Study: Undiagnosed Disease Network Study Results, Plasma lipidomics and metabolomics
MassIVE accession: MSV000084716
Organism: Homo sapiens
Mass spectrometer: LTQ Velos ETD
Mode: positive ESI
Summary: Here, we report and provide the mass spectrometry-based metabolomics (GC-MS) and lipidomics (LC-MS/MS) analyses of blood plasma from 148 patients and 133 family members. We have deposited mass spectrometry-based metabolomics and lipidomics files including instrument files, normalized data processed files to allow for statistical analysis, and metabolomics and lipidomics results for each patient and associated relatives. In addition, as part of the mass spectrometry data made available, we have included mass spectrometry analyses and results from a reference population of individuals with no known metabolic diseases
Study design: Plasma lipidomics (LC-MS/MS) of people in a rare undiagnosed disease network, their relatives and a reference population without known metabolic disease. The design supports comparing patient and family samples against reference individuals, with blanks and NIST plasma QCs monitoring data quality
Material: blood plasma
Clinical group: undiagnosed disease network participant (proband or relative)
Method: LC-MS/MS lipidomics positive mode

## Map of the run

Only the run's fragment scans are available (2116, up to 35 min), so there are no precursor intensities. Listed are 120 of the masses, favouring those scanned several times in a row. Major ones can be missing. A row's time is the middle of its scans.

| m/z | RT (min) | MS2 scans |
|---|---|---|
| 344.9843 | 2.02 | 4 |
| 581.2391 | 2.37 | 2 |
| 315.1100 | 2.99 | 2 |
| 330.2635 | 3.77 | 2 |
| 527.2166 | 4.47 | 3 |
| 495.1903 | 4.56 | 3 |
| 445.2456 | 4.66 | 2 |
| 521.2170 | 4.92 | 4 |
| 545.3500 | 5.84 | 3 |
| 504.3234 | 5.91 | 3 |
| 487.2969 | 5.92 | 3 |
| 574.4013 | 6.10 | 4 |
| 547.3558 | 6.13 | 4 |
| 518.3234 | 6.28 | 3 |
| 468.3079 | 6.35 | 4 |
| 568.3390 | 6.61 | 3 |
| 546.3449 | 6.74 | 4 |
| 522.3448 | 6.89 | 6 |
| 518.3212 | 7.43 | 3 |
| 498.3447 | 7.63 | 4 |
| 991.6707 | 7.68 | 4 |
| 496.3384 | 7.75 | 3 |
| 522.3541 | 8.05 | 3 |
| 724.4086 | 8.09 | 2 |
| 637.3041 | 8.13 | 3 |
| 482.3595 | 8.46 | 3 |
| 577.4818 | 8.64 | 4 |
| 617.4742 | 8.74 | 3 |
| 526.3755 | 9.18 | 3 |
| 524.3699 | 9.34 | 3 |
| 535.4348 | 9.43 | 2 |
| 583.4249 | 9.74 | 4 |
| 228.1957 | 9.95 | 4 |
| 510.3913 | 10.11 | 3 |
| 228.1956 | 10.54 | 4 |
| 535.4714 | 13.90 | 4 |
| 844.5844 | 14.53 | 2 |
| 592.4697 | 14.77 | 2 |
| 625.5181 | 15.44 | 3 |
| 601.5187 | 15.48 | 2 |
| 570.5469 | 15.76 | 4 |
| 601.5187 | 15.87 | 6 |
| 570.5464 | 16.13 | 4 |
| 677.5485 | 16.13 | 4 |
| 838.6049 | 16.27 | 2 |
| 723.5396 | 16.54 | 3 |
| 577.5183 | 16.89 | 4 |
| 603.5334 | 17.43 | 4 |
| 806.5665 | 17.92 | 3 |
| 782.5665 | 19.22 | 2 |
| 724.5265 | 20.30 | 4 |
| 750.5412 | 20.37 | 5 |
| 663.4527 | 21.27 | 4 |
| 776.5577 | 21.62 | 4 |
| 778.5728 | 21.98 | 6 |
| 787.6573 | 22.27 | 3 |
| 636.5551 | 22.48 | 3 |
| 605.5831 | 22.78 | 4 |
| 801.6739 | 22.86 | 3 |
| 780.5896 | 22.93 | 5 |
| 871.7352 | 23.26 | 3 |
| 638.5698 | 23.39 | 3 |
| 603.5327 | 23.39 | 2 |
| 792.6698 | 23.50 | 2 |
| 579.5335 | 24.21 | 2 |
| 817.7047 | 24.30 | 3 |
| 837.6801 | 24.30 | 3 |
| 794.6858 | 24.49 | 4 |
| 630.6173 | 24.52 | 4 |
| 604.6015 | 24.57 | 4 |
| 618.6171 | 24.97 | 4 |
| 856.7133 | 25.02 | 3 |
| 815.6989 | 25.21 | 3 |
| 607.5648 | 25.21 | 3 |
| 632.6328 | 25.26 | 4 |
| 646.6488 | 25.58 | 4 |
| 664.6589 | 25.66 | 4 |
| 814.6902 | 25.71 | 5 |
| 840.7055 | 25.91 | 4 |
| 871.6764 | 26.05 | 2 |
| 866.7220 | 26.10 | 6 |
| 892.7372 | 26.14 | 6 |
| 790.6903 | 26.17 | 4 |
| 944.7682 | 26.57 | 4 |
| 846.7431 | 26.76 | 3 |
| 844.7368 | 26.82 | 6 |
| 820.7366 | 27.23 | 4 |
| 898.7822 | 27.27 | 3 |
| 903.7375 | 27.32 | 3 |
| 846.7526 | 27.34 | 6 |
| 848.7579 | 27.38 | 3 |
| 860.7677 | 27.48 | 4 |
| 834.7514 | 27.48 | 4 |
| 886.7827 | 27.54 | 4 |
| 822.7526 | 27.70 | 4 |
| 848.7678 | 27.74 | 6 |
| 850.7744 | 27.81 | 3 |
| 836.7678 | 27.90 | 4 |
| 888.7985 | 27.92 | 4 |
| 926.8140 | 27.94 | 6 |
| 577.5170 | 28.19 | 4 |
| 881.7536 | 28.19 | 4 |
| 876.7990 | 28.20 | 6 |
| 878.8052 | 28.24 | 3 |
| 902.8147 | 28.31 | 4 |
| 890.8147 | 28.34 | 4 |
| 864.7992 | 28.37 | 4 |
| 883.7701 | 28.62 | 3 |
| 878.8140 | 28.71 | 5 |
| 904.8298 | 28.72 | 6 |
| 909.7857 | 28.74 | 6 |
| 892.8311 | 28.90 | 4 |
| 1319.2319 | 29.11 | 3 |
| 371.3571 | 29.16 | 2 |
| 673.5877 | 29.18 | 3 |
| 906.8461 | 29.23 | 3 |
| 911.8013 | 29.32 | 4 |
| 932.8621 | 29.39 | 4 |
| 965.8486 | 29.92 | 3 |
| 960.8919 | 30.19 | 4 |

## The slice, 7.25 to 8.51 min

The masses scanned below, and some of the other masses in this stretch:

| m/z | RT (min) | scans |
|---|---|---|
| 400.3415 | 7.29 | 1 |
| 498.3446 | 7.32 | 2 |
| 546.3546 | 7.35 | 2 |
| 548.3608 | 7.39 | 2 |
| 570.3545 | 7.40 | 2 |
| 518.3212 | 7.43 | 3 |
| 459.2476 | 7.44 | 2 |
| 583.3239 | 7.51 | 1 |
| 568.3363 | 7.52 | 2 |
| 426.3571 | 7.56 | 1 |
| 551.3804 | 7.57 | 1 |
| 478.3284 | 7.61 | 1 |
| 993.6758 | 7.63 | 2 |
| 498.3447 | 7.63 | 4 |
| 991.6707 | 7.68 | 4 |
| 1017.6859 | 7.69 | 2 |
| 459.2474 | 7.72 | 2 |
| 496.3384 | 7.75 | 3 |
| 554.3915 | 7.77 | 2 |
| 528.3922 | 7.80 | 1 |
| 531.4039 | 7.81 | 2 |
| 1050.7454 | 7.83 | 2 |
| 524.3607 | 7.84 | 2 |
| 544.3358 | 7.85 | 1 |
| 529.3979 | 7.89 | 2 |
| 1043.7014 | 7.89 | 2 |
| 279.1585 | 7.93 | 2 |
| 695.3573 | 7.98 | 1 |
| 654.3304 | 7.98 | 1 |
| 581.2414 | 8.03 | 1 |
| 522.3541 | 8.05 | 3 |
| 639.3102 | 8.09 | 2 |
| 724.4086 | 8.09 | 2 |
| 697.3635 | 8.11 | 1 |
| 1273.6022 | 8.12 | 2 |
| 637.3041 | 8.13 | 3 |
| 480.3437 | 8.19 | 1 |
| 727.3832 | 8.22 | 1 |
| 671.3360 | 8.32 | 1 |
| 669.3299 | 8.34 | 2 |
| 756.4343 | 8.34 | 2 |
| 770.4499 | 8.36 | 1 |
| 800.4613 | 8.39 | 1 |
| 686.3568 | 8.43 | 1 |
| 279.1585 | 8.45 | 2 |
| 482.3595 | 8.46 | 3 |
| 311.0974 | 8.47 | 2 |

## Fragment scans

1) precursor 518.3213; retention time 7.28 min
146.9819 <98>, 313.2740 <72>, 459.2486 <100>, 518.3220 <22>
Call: Tentatively the lipid LPC 16:0 (C24H50NO7P, [M+Na]+). Confidence 0.64.
Assigned peaks: 518.3220 C24H50NNaO7P+ precursor; 459.2486 C21H41NaO7P+; 313.2740 C19H37O3+; 146.9819 C2H5NaO4P+

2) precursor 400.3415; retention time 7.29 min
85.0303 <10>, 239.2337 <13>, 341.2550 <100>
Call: The ion is C23H46NO4+.

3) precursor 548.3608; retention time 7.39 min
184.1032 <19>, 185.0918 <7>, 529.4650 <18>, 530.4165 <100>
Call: Ion formula probably C28H53NO7P+. What was isolated is the M+2 isotope of that ion.

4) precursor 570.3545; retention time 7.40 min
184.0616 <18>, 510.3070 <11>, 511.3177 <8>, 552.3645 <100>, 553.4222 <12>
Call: The ion is C30H53NO7P+. A better scan would help confirm this. Some main peaks are unassigned, so the spectrum may be mixed.

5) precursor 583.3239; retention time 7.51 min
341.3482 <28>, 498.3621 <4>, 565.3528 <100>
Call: Ion formula probably C32H48NaO8+. A better scan would help confirm this. Some main peaks are unassigned, so the spectrum may be mixed.

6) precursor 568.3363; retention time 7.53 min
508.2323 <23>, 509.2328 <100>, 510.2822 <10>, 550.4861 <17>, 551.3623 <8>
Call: Ion formula probably C28H52NNaO7P+. A better scan would help confirm this. Some main peaks are unassigned, so the spectrum may be mixed.

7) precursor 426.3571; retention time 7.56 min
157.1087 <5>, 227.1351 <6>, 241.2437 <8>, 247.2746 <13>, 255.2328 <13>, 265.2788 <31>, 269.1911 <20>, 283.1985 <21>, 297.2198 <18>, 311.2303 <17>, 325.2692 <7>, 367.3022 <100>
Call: Ion formula probably C25H48NO4+. A better scan would help confirm this. Some main peaks are unassigned, so the spectrum may be mixed.

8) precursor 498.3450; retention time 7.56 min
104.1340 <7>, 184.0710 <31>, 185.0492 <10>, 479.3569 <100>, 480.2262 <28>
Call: The ion is C24H51NO7P+. What was isolated is the M+2 isotope of that ion.

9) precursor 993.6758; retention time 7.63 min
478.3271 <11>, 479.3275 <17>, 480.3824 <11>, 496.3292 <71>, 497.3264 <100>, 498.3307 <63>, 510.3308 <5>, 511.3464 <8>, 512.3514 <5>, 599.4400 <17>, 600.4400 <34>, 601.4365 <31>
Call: Ion formula probably C48H101N2O14P2+. What was isolated is the M+2 isotope of that ion. Confidence 0.85.

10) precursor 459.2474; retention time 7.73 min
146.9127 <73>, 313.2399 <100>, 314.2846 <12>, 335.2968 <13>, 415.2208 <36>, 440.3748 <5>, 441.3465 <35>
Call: Ion formula probably C21H41NaO7P+. A better scan would help confirm this.

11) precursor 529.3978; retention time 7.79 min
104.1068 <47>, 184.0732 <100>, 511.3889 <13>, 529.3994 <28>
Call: Losses from the precursor: H2O to 511.3889. Candidate ion formulas, none certain: C32H53N2O4+, score 0.60; C25H58N2O7P+, score 0.37. The first would be C32H52N2O4 as [M+H]+. Under C32H53N2O4+: fragments: 511.3889 C32H51N2O3+, 104.1068 C5H14NO+. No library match.

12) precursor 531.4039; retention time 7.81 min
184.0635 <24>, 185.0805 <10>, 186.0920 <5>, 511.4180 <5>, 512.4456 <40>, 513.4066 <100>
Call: Ion formula probably C33H55O5+. A better scan would help confirm this. Some main peaks are unassigned, so the spectrum may be mixed.

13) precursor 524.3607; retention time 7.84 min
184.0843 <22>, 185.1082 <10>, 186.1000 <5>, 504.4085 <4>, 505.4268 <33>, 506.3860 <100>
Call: The ion is C26H53NO7P+. What was isolated is the M+2 isotope of that ion.

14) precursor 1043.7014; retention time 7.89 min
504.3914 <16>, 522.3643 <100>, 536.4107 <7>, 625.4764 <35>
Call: Ion formula probably C52H105N2O14P2+. A better scan would help confirm this. Some main peaks are unassigned, so the spectrum may be mixed.

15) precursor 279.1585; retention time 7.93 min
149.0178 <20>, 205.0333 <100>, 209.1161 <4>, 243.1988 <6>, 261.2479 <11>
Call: The ion is C16H23O4+. A better scan would help confirm this. Some main peaks are unassigned, so the spectrum may be mixed.

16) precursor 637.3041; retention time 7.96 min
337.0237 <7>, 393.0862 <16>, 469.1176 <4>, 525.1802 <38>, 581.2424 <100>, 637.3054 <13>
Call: Ion formula probably C33H51O8P2+. Another ion of the same compound would help confirm this. Confidence 0.64.
Assigned peaks: 637.3054 C33H51O8P2+ precursor; 581.2424 C29H43O8P2+; 525.1802 C25H35O8P2+; 469.1176 C21H27O8P2+; 393.0862 C15H23O8P2+; 337.0237 C11H15O8P2+

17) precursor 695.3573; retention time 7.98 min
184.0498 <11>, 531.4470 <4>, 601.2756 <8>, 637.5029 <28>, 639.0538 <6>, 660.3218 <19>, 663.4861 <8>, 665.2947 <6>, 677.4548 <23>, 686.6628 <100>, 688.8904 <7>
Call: Ion formula probably C35H57N2O8P2+. Another ion of the same compound would help confirm this. Some main peaks are unassigned, so the spectrum may be mixed.

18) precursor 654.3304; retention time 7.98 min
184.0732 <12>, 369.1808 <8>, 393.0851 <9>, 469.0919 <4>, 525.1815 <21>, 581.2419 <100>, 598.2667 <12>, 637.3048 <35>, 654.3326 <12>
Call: Ion formula probably C33H54NO8P2+. Confidence 0.58.
Assigned peaks: 654.3326 C33H54NO8P2+ precursor; 637.3048 C33H51O8P2+; 598.2667 C29H46NO8P2+; 581.2419 C29H43O8P2+; 525.1815 C25H35O8P2+; 393.0851 C15H23O8P2+; 369.1808 C19H30O5P+; 184.0732 C5H15NO4P+
Candidates for C33H50O8P2 [M+NH4]+, with the chance of each: CC(C)(C)c1ccc(OP2(=O)OCC3(CO2)COP(=O)(Oc2ccc(C(C)(C)C)cc2C(C)(C)C)OC3)c(C(C)(C)C)c1 0.33; other 0.67

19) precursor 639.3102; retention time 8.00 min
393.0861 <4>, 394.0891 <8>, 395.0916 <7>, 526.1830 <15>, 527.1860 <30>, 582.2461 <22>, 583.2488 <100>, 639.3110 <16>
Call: Losses from the precursor: C4H8 to 583.2488. Candidate ion formulas, none certain: C31H47N2O12+, score 0.09. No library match.

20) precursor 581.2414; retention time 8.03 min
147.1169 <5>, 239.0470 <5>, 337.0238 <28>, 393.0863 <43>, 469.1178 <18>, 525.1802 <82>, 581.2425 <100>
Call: Losses from the precursor: C4H8 to 525.1802. Fragments with one fitting formula: 147.1169 C11H15+. Candidate ion formulas, none certain: C29H43O8P2+, score 0.19. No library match.

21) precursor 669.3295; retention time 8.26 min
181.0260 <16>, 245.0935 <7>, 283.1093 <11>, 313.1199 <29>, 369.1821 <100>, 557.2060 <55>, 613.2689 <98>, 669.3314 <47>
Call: Losses from the precursor: C4H8 to 613.2689. Candidate ion formulas, none certain: C41H46N2NaO5+, score 0.19. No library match.

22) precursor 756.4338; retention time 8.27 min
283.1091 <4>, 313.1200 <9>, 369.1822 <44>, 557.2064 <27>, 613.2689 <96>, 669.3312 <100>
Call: Candidate ion formulas, none certain: C33H67NNaO16+, score 0.14. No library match.

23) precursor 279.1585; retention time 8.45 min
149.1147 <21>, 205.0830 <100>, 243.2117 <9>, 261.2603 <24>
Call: Ion formula probably C16H23O4+. A better scan would help confirm this. Some main peaks are unassigned, so the spectrum may be mixed.

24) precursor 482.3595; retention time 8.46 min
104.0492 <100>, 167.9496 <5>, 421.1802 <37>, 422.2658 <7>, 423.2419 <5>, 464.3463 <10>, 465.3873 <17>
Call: Tentatively the lipid LPC O-16:0 (C24H52NO6P, [M+H]+). A better scan would help confirm this. Confidence 0.64.
Assigned peaks: 104.0492 C7H6N+

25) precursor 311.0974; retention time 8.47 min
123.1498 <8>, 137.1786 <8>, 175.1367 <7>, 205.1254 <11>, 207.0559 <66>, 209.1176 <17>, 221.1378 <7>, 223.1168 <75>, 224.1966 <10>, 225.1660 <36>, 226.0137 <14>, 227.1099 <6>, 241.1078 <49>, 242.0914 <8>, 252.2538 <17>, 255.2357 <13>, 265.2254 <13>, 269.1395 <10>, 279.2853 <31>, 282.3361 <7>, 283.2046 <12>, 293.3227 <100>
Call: Reads as siloxane background ion. A better scan would help confirm this. Confidence 0.93.

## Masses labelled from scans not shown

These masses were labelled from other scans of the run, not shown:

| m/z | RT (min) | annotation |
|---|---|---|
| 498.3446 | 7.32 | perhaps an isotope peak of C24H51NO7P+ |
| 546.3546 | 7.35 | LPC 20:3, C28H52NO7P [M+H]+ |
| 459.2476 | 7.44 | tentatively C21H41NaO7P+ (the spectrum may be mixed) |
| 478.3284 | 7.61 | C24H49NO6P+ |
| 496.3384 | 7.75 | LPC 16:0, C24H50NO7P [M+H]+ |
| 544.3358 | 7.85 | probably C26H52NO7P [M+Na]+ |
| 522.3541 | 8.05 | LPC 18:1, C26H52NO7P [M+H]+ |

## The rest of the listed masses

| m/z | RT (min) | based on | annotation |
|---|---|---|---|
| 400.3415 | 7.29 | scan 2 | probably C23H46NO4+ |
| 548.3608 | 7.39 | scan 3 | perhaps an isotope peak of C28H53NO7P+ |
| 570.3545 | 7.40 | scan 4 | probably C30H53NO7P+ (the spectrum may be mixed) |
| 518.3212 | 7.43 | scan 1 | tentatively LPC 16:0, C24H50NO7P [M+Na]+ |
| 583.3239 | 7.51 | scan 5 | tentatively C32H48NaO8+ (the spectrum may be mixed) |
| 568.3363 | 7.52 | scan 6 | tentatively C28H52NNaO7P+ (the spectrum may be mixed) |
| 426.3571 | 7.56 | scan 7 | tentatively C25H48NO4+ (the spectrum may be mixed) |
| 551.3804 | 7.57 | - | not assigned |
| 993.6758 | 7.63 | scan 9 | perhaps an isotope peak of C48H101N2O14P2+ |
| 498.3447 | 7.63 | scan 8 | perhaps an isotope peak of C24H51NO7P+ |
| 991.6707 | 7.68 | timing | probably [2M+H]+ of the molecule that gives 496.3384 (LPC 16:0) |
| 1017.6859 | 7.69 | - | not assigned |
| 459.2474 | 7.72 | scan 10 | tentatively C21H41NaO7P+ |
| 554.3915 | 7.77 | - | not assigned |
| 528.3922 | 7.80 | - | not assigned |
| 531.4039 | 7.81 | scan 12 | tentatively C33H55O5+ (the spectrum may be mixed) |
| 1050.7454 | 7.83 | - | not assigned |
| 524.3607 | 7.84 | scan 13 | perhaps an isotope peak of C26H53NO7P+ |
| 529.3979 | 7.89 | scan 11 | not assigned |
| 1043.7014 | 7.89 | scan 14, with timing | probably [2M+H]+ of the molecule that gives 544.3358 (C26H52NO7P) |
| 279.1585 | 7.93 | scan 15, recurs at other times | probably C16H23O4+ (the spectrum may be mixed) (perhaps background, or a peak's tail) |
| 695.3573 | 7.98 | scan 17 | tentatively C35H57N2O8P2+ (the spectrum may be mixed) |
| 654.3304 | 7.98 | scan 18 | tentatively C33H54NO8P2+ |
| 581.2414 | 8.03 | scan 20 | not assigned |
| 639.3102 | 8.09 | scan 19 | not assigned |
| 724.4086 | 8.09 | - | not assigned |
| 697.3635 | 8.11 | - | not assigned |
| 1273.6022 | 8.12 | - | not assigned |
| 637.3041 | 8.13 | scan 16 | tentatively C33H51O8P2+ |
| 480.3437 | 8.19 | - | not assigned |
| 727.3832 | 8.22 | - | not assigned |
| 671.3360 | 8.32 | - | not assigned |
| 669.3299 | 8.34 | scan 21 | not assigned |
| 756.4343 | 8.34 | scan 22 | not assigned |
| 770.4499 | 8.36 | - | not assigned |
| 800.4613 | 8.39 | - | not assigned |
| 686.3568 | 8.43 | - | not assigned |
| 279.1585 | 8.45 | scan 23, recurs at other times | tentatively C16H23O4+ (the spectrum may be mixed) (perhaps background, or a peak's tail) |
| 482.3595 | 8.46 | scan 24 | tentatively LPC O-16:0, C24H52NO6P [M+H]+ |
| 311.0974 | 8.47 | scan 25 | probably a siloxane background ion |

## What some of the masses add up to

- At 7.75 min, 2 masses probably come from one molecule, LPC 16:0 (C24H50NO7P): 496.3384 [M+H]+ and 991.6707 [2M+H]+.
- At 7.85 min, 2 masses probably come from one molecule, C26H52NO7P: 544.3358 [M+Na]+ and 1043.7014 [2M+H]+.